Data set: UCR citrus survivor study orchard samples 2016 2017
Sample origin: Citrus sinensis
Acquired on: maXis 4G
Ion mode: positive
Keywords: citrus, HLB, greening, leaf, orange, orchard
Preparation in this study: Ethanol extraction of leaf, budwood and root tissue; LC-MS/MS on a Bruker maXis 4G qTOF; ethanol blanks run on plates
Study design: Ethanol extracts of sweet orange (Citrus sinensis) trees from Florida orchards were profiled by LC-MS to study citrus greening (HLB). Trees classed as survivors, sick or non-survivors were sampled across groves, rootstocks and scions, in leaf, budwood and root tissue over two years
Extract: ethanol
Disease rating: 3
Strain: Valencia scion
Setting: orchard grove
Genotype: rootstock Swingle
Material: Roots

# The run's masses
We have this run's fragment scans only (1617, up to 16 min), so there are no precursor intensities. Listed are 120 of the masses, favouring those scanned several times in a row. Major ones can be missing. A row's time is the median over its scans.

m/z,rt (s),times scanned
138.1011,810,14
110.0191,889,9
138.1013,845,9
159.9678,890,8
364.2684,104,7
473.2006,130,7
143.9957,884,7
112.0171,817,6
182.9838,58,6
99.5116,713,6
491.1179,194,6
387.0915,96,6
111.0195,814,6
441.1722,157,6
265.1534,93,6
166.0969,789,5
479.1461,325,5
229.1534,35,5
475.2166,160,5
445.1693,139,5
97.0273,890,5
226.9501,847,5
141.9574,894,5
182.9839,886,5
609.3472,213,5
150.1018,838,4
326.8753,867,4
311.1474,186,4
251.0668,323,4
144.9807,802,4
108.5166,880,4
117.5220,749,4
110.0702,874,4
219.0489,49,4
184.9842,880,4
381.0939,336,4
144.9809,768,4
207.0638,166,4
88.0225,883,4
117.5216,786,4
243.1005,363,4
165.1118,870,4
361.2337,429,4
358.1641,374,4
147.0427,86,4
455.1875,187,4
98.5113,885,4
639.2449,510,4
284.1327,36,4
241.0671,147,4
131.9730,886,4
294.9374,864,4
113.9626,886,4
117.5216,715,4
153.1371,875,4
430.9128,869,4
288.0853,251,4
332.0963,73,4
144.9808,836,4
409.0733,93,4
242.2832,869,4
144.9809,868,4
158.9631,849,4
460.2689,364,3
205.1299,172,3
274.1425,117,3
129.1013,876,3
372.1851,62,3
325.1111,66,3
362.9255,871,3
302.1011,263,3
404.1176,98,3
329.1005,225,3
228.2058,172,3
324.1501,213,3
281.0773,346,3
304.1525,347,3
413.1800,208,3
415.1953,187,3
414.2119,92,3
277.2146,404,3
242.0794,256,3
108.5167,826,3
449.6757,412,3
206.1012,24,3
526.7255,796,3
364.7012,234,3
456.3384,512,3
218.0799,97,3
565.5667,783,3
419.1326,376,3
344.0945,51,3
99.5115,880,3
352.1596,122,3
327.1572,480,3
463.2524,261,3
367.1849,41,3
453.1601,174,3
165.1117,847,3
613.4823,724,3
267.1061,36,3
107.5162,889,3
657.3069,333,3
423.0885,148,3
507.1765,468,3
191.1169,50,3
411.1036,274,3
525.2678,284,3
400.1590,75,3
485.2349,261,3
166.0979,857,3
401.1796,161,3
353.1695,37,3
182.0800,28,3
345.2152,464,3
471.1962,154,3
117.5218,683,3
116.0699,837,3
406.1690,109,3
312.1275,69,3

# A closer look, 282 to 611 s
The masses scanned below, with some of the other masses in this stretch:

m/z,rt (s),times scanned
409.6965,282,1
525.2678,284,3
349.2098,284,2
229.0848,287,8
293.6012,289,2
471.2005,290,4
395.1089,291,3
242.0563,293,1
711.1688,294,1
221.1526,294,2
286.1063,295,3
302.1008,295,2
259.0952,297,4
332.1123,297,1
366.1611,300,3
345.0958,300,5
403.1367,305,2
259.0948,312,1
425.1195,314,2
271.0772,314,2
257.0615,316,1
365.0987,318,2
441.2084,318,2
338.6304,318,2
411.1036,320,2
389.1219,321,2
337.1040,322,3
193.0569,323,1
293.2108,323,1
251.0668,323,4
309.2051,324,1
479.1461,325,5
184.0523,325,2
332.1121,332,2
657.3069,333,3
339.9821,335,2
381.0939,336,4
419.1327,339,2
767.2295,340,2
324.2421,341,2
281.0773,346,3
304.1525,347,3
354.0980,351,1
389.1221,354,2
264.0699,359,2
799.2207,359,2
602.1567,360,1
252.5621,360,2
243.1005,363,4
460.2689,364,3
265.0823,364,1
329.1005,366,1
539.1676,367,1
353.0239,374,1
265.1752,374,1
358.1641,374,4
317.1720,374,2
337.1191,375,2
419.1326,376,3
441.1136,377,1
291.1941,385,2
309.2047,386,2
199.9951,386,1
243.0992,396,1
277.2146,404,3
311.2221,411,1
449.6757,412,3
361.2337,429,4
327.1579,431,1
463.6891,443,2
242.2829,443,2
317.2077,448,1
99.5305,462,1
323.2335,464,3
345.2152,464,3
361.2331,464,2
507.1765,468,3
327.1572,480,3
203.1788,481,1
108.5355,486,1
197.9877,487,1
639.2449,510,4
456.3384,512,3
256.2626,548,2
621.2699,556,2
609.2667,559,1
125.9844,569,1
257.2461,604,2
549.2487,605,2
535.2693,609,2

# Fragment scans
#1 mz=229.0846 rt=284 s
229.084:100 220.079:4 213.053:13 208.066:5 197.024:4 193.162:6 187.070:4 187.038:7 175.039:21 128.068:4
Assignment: Tentative composition C14H13O3+.

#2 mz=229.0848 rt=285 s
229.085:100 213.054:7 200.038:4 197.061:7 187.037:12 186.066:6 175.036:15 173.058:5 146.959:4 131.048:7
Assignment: Ion formula C14H13O3+; adduct and structure open.

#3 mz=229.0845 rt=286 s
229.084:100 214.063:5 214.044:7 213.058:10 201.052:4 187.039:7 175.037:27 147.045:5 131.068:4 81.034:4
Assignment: Tentative composition C14H13O3+.

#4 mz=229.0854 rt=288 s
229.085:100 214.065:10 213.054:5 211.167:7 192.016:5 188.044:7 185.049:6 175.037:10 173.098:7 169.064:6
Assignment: Tentative composition C14H13O3+.

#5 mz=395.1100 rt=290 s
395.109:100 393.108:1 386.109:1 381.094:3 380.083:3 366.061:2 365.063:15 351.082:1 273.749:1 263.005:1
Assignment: Likely Tangeritin, COc1ccc(-c2cc(=O)c3c(OC)c(OC)c(OC)c(OC)c3o2)cc1 or a close isomer (C20H20O7, [M+Na]+). (p = 0.70). Likely class: Flavonoids.
Structure candidates for C20H20O7 [M+Na]+, most likely first:
  Tangeritin, COc1ccc(-c2cc(=O)c3c(OC)c(OC)c(OC)c(OC)c3o2)cc1: 0.35
  5,6,7,8-tetramethoxy-2-(2-methoxyphenyl)chromen-4-one, COc1ccccc1-c1cc(=O)c2c(OC)c(OC)c(OC)c(OC)c2o1: 0.05
  Sinensetin, COc1ccc(-c2cc(=O)c3c(OC)c(OC)c(OC)cc3o2)cc1OC: 0.04
  not listed: 0.56
Fragment ions:
  395.109 precursor
  381.094 C19H18NaO7+ (loss of CH2)
  365.063 C18H14NaO7+ (loss of C2H6)

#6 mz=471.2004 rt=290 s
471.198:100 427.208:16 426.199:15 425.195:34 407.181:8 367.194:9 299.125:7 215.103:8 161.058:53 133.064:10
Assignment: [M+H]+ of C26H30O8; best candidate, uncertain: Limonin, CC1(C)OC2CC(=O)OCC23C1CC(=O)C1(C)C3CCC2(C)C(c3ccoc3)OC(=O)C3OC321. (p = 0.67).
Structure candidates for C26H30O8 [M+H]+, most likely first:
  Limonin, CC1(C)OC2CC(=O)OCC23C1CC(=O)C1(C)C3CCC2(C)C(c3ccoc3)OC(=O)C3OC321: 0.67
  CC1(O)CC2CC(=O)OCC23C1CC(=O)C1(C)C3CCC2(C)C(c3ccoc3)OC(=O)C3OC321: 0.08
  CC1(C)OC2CC(=O)OCC23C1CC(=O)C1(C)C3CCC2(C)C(c3ccco3)OC(=O)C3OC321: 0.06
  CC1(C)OC2CC(=O)OCC23C1C(=O)CC1(C)C3CCC2(C)C(c3ccoc3)OC(=O)C3OC321: 0.05
  CC1(C)OC2CCC(=O)OC23C1CC(=O)C1(C)C3CCC2(C)C(c3ccoc3)OC(=O)C3OC321: 0.03
  not listed: 0.11
Fragment ions:
  471.198 precursor
  427.208 C25H31O6+ (loss of CO2)
  425.195 C25H29O6+ (loss of CH2O2)
  407.181 C25H27O5+ (loss of CH2O2 + H2O)
  299.125 C18H19O4+
  215.103 C14H15O2+
  161.058 C10H9O2+
  133.064 C9H9O+

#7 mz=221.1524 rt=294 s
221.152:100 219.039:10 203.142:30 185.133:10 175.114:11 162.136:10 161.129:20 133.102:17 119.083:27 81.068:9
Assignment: Ion formula C14H21O2+; adduct and structure open.

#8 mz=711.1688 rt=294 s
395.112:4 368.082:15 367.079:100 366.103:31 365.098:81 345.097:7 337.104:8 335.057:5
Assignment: Tentative composition C36H32NaO14+. (p = 0.83)

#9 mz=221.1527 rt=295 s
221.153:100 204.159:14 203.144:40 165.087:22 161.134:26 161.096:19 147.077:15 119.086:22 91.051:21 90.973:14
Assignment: Tentative composition C14H21O2+. Much of the strong signal is not assigned to this ion.

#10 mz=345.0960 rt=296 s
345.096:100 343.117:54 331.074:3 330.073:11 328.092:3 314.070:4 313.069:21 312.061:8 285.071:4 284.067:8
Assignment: Ion formula C18H17O7+; adduct and structure open.

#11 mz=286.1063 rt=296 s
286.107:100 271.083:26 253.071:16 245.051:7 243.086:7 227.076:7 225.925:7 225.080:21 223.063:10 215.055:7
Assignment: Likely formula C16H15NO4 ([M+H]+, ion C16H16NO4+).

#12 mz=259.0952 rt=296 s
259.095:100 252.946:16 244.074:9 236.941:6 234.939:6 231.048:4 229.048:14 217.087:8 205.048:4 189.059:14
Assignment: Tentative composition C15H15O4+.

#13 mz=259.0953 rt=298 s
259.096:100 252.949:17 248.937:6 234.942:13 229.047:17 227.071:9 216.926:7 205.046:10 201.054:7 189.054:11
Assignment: Tentative composition C15H15O4+.

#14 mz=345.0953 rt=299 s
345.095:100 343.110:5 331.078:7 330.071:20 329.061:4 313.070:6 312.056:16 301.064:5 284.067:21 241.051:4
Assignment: Likely formula C18H16O7 ([M+H]+, ion C18H17O7+).

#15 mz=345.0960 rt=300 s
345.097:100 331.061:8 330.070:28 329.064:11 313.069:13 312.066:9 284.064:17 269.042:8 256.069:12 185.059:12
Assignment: Ion formula C18H17O7+; adduct and structure open.

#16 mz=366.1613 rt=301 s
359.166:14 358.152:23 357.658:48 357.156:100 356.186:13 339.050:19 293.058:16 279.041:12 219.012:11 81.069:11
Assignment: Small ions: 81.069 C6H9+.

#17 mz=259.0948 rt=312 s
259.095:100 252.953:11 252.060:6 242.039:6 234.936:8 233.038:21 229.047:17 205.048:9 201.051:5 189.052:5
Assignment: Tentative composition C15H15O4+.

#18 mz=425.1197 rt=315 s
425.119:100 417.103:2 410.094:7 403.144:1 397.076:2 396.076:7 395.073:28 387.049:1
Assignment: [M+Na]+ of C21H22O8, probably Nobiletin, COc1ccc(-c2cc(=O)c3c(OC)c(OC)c(OC)c(OC)c3o2)cc1OC. (p = 0.70). Likely class: Flavonoids.
Structure candidates for C21H22O8 [M+Na]+, most likely first:
  Nobiletin, COc1ccc(-c2cc(=O)c3c(OC)c(OC)c(OC)c(OC)c3o2)cc1OC: 0.70
  not listed: 0.30
Fragment ions:
  425.119 precursor
  395.073 C19H16NaO8+ (loss of C2H6)

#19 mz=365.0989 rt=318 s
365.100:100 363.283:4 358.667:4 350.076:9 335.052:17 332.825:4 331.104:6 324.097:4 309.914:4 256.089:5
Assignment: Tentative composition C19H18NaO6+.

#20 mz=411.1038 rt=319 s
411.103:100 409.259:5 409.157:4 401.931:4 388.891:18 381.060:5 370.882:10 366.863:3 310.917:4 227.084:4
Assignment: Tentative composition C20H20NaO8+.

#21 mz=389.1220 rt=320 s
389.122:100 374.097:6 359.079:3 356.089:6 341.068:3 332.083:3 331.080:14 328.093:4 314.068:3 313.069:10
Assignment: C20H20O8, [M+H]+: Artemetin or an isomer (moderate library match). c12cc(OC)c(OC)c(O)c1c(=O)c(OC)c(-c1ccc(OC)c(OC)c1)o2. (Phenylpropanoids and polyketides > Flavonoids).
Fragment ions:
  389.122 precursor
  331.080 C17H15O7+ (loss of C3H6O)
  313.069 C17H13O6+ (loss of C3H8O2)

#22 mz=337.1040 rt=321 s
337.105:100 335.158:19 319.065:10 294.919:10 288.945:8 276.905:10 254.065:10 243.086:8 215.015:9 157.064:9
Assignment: Ion formula C18H18NaO5+; adduct and structure open. This ion alone may not settle the call.

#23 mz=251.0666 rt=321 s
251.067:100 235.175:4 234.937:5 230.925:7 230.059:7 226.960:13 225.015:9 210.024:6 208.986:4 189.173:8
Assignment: Tentative composition C14H12NaO3+. This scan alone may not settle the call.

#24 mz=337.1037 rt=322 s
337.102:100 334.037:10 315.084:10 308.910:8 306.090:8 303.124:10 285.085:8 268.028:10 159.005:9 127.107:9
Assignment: Ion formula C18H18NaO5+; adduct and structure open. This ion alone may not settle the call.

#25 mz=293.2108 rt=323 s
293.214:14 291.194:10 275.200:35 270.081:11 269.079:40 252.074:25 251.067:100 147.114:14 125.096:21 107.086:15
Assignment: Tentative composition C18H29O3+. Much of the strong signal is not assigned to this ion.

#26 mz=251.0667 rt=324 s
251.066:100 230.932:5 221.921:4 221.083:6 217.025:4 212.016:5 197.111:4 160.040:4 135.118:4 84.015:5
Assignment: Tentative composition C14H12NaO3+. This scan alone may not settle the call.

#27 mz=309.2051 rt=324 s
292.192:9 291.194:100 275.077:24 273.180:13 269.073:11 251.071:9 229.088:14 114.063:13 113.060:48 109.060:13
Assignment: Tentative composition C18H29O4+. (p = 0.81).
Fragment ions:
  291.194 C18H27O3+ (loss of H2O)
  113.060 C6H9O2+

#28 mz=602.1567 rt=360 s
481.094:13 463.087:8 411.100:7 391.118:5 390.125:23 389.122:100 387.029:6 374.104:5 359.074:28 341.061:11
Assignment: Tentative composition C25H32NO14S+. (p = 0.51).
Fragment ions:
  341.061 C18H13O7+

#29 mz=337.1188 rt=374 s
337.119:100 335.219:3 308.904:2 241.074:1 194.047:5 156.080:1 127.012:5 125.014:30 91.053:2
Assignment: [M+H]+ of C19H17ClN4; best candidate, uncertain: Fenbuconazole, N#CC(CCc1ccc(Cl)cc1)(Cn1cncn1)c1ccccc1. This scan alone may not settle the call. (p = 0.50).
Structure candidates for C19H17ClN4 [M+H]+, most likely first:
  Fenbuconazole, N#CC(CCc1ccc(Cl)cc1)(Cn1cncn1)c1ccccc1: 0.50
  not listed: 0.50
Fragment ions:
  337.119 precursor
  241.074 C16H14Cl+ (loss of C3H4N4)
  194.047 C9H9ClN3+
  156.080 C11H10N+
  125.014 C7H6Cl+
  91.053 C7H7+

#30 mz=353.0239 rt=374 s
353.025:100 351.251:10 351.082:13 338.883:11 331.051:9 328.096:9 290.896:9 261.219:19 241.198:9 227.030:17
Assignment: Tentative composition C10H19NaO6PS2+. This scan alone may not settle the call.

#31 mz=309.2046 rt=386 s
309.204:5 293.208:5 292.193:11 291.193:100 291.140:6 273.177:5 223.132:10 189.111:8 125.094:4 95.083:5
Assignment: Likely formula C18H28O4 ([M+H]+, ion C18H29O4+). (p = 0.79).
Fragment ions:
  309.204 precursor
  291.193 C18H27O3+ (loss of H2O)
  223.132 C13H19O3+ (loss of C5H10O)
  189.111 C9H17O4+
  125.094 C8H13O+

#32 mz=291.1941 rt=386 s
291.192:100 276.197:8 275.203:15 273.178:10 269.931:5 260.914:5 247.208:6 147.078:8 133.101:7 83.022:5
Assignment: Tentative composition C18H27O3+.

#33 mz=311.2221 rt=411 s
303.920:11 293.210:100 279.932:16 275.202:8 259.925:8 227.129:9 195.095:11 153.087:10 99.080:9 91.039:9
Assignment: Likely formula C18H30O4 ([M+H]+, ion C18H31O4+). (p = 0.83).
Fragment ions:
  293.210 C18H29O3+ (loss of H2O)
  99.080 C6H11O+
  91.039 C3H7O3+

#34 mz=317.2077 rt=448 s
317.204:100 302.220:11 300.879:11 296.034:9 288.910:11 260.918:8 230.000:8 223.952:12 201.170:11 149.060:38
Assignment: Tentative composition C18H30NaO3+. This ion alone may not settle the call.

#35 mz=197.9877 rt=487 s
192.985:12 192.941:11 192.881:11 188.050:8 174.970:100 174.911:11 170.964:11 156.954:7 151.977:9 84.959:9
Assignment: Reads as inorganic or metal-containing ion. This scan alone may not settle the call. (p = 0.78)

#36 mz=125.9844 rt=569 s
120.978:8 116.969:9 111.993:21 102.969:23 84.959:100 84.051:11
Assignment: Likely calcium adduct ion: CaC3H4NO2+. (p = 0.89)

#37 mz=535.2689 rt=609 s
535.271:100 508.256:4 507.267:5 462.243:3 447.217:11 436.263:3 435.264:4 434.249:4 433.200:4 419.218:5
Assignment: Losses from the precursor: HCN to 508.256.

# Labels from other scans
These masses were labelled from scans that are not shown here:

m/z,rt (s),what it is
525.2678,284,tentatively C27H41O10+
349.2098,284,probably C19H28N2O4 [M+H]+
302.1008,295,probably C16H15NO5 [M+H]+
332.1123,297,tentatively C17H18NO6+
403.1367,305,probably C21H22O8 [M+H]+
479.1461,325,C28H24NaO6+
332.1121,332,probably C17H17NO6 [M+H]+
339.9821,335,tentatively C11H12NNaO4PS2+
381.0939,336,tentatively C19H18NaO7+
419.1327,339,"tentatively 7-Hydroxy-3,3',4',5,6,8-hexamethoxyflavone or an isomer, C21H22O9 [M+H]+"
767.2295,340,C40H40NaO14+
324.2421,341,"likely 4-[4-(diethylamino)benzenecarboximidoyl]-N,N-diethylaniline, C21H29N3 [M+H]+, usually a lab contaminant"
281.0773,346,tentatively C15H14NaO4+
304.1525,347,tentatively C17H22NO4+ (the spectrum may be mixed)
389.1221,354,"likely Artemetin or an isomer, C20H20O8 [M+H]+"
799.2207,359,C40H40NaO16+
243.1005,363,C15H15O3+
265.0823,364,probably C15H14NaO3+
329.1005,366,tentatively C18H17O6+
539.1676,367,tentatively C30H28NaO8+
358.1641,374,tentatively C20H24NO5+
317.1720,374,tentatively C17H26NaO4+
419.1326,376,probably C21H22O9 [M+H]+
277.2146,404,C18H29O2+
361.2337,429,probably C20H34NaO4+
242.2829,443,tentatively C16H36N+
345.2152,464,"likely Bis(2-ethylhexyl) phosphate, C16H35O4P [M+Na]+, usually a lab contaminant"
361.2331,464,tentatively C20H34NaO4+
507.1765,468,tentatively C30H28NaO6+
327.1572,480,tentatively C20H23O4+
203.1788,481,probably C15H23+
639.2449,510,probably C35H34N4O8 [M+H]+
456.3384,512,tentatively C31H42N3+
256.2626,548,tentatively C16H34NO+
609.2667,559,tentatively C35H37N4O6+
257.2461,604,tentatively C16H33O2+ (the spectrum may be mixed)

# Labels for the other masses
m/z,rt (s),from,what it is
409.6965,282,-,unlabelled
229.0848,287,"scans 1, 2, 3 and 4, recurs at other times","tentatively C14H13O3+ (perhaps background, or a peak's tail)"
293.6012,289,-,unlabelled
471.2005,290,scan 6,"tentatively Limonin, C26H30O8 [M+H]+"
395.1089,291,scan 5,"likely Tangeritin or an isomer, C20H20O7 [M+Na]+"
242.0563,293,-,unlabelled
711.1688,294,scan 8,tentatively C36H32NaO14+
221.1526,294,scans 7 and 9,probably C14H21O2+
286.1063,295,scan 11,probably C16H15NO4 [M+H]+
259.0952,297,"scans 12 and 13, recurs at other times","tentatively C15H15O4+ (perhaps background, or a peak's tail)"
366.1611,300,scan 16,unlabelled
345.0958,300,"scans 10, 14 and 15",probably C18H16O7 [M+H]+
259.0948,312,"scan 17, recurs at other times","tentatively C15H15O4+ (perhaps background, or a peak's tail)"
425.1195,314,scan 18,"likely Nobiletin, C21H22O8 [M+Na]+"
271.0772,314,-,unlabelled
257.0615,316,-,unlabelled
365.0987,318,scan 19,tentatively C19H18NaO6+
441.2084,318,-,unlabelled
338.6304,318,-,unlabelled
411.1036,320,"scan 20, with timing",probably [M+Na]+ of the molecule that gives 389.1219 (tentatively Artemetin or an isomer)
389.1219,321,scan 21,"tentatively Artemetin or an isomer, C20H20O8 [M+H]+"
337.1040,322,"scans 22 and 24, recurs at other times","probably C18H18NaO5+ (perhaps background, or a peak's tail)"
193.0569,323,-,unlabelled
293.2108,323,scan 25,tentatively C18H29O3+ (the spectrum may be mixed)
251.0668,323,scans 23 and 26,tentatively C14H12NaO3+
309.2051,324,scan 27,tentatively C18H29O4+
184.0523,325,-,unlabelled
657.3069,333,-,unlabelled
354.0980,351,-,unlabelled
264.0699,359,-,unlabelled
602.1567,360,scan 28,tentatively C25H32NO14S+
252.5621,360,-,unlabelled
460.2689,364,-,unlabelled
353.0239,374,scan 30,tentatively C10H19NaO6PS2+
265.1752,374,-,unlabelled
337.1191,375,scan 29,"tentatively Fenbuconazole, C19H17ClN4 [M+H]+"
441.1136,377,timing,probably [M+Na]+ of the molecule that gives 419.1326 (C21H22O9)
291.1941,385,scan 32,tentatively C18H27O3+
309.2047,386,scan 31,probably C18H28O4 [M+H]+
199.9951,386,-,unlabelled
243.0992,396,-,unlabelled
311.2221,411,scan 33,probably C18H30O4 [M+H]+
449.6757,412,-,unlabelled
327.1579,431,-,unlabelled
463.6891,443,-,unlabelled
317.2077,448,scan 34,tentatively C18H30NaO3+
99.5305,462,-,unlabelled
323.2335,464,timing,"probably [M+H]+ of the molecule that gives 345.2152 (likely Bis(2-ethylhexyl) phosphate), usually a lab contaminant"
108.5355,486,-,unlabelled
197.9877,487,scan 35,probably an inorganic or metal-containing ion
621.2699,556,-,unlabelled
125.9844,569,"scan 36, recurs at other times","probably a calcium adduct ion (perhaps background, or a peak's tail)"
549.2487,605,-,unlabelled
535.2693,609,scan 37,unlabelled

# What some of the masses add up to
- At 321 s, 2 masses probably come from one molecule, tentatively Artemetin or an isomer (C20H20O8): 389.1219 [M+H]+ and 411.1036 [M+Na]+.
- At 376 s, 2 masses probably come from one molecule, C21H22O9: 419.1326 [M+H]+ and 441.1136 [M+Na]+.
- At 464 s, 2 masses probably come from one molecule, likely Bis(2-ethylhexyl) phosphate (C16H35O4P), usually a lab contaminant: 345.2152 [M+Na]+ and 323.2335 [M+H]+.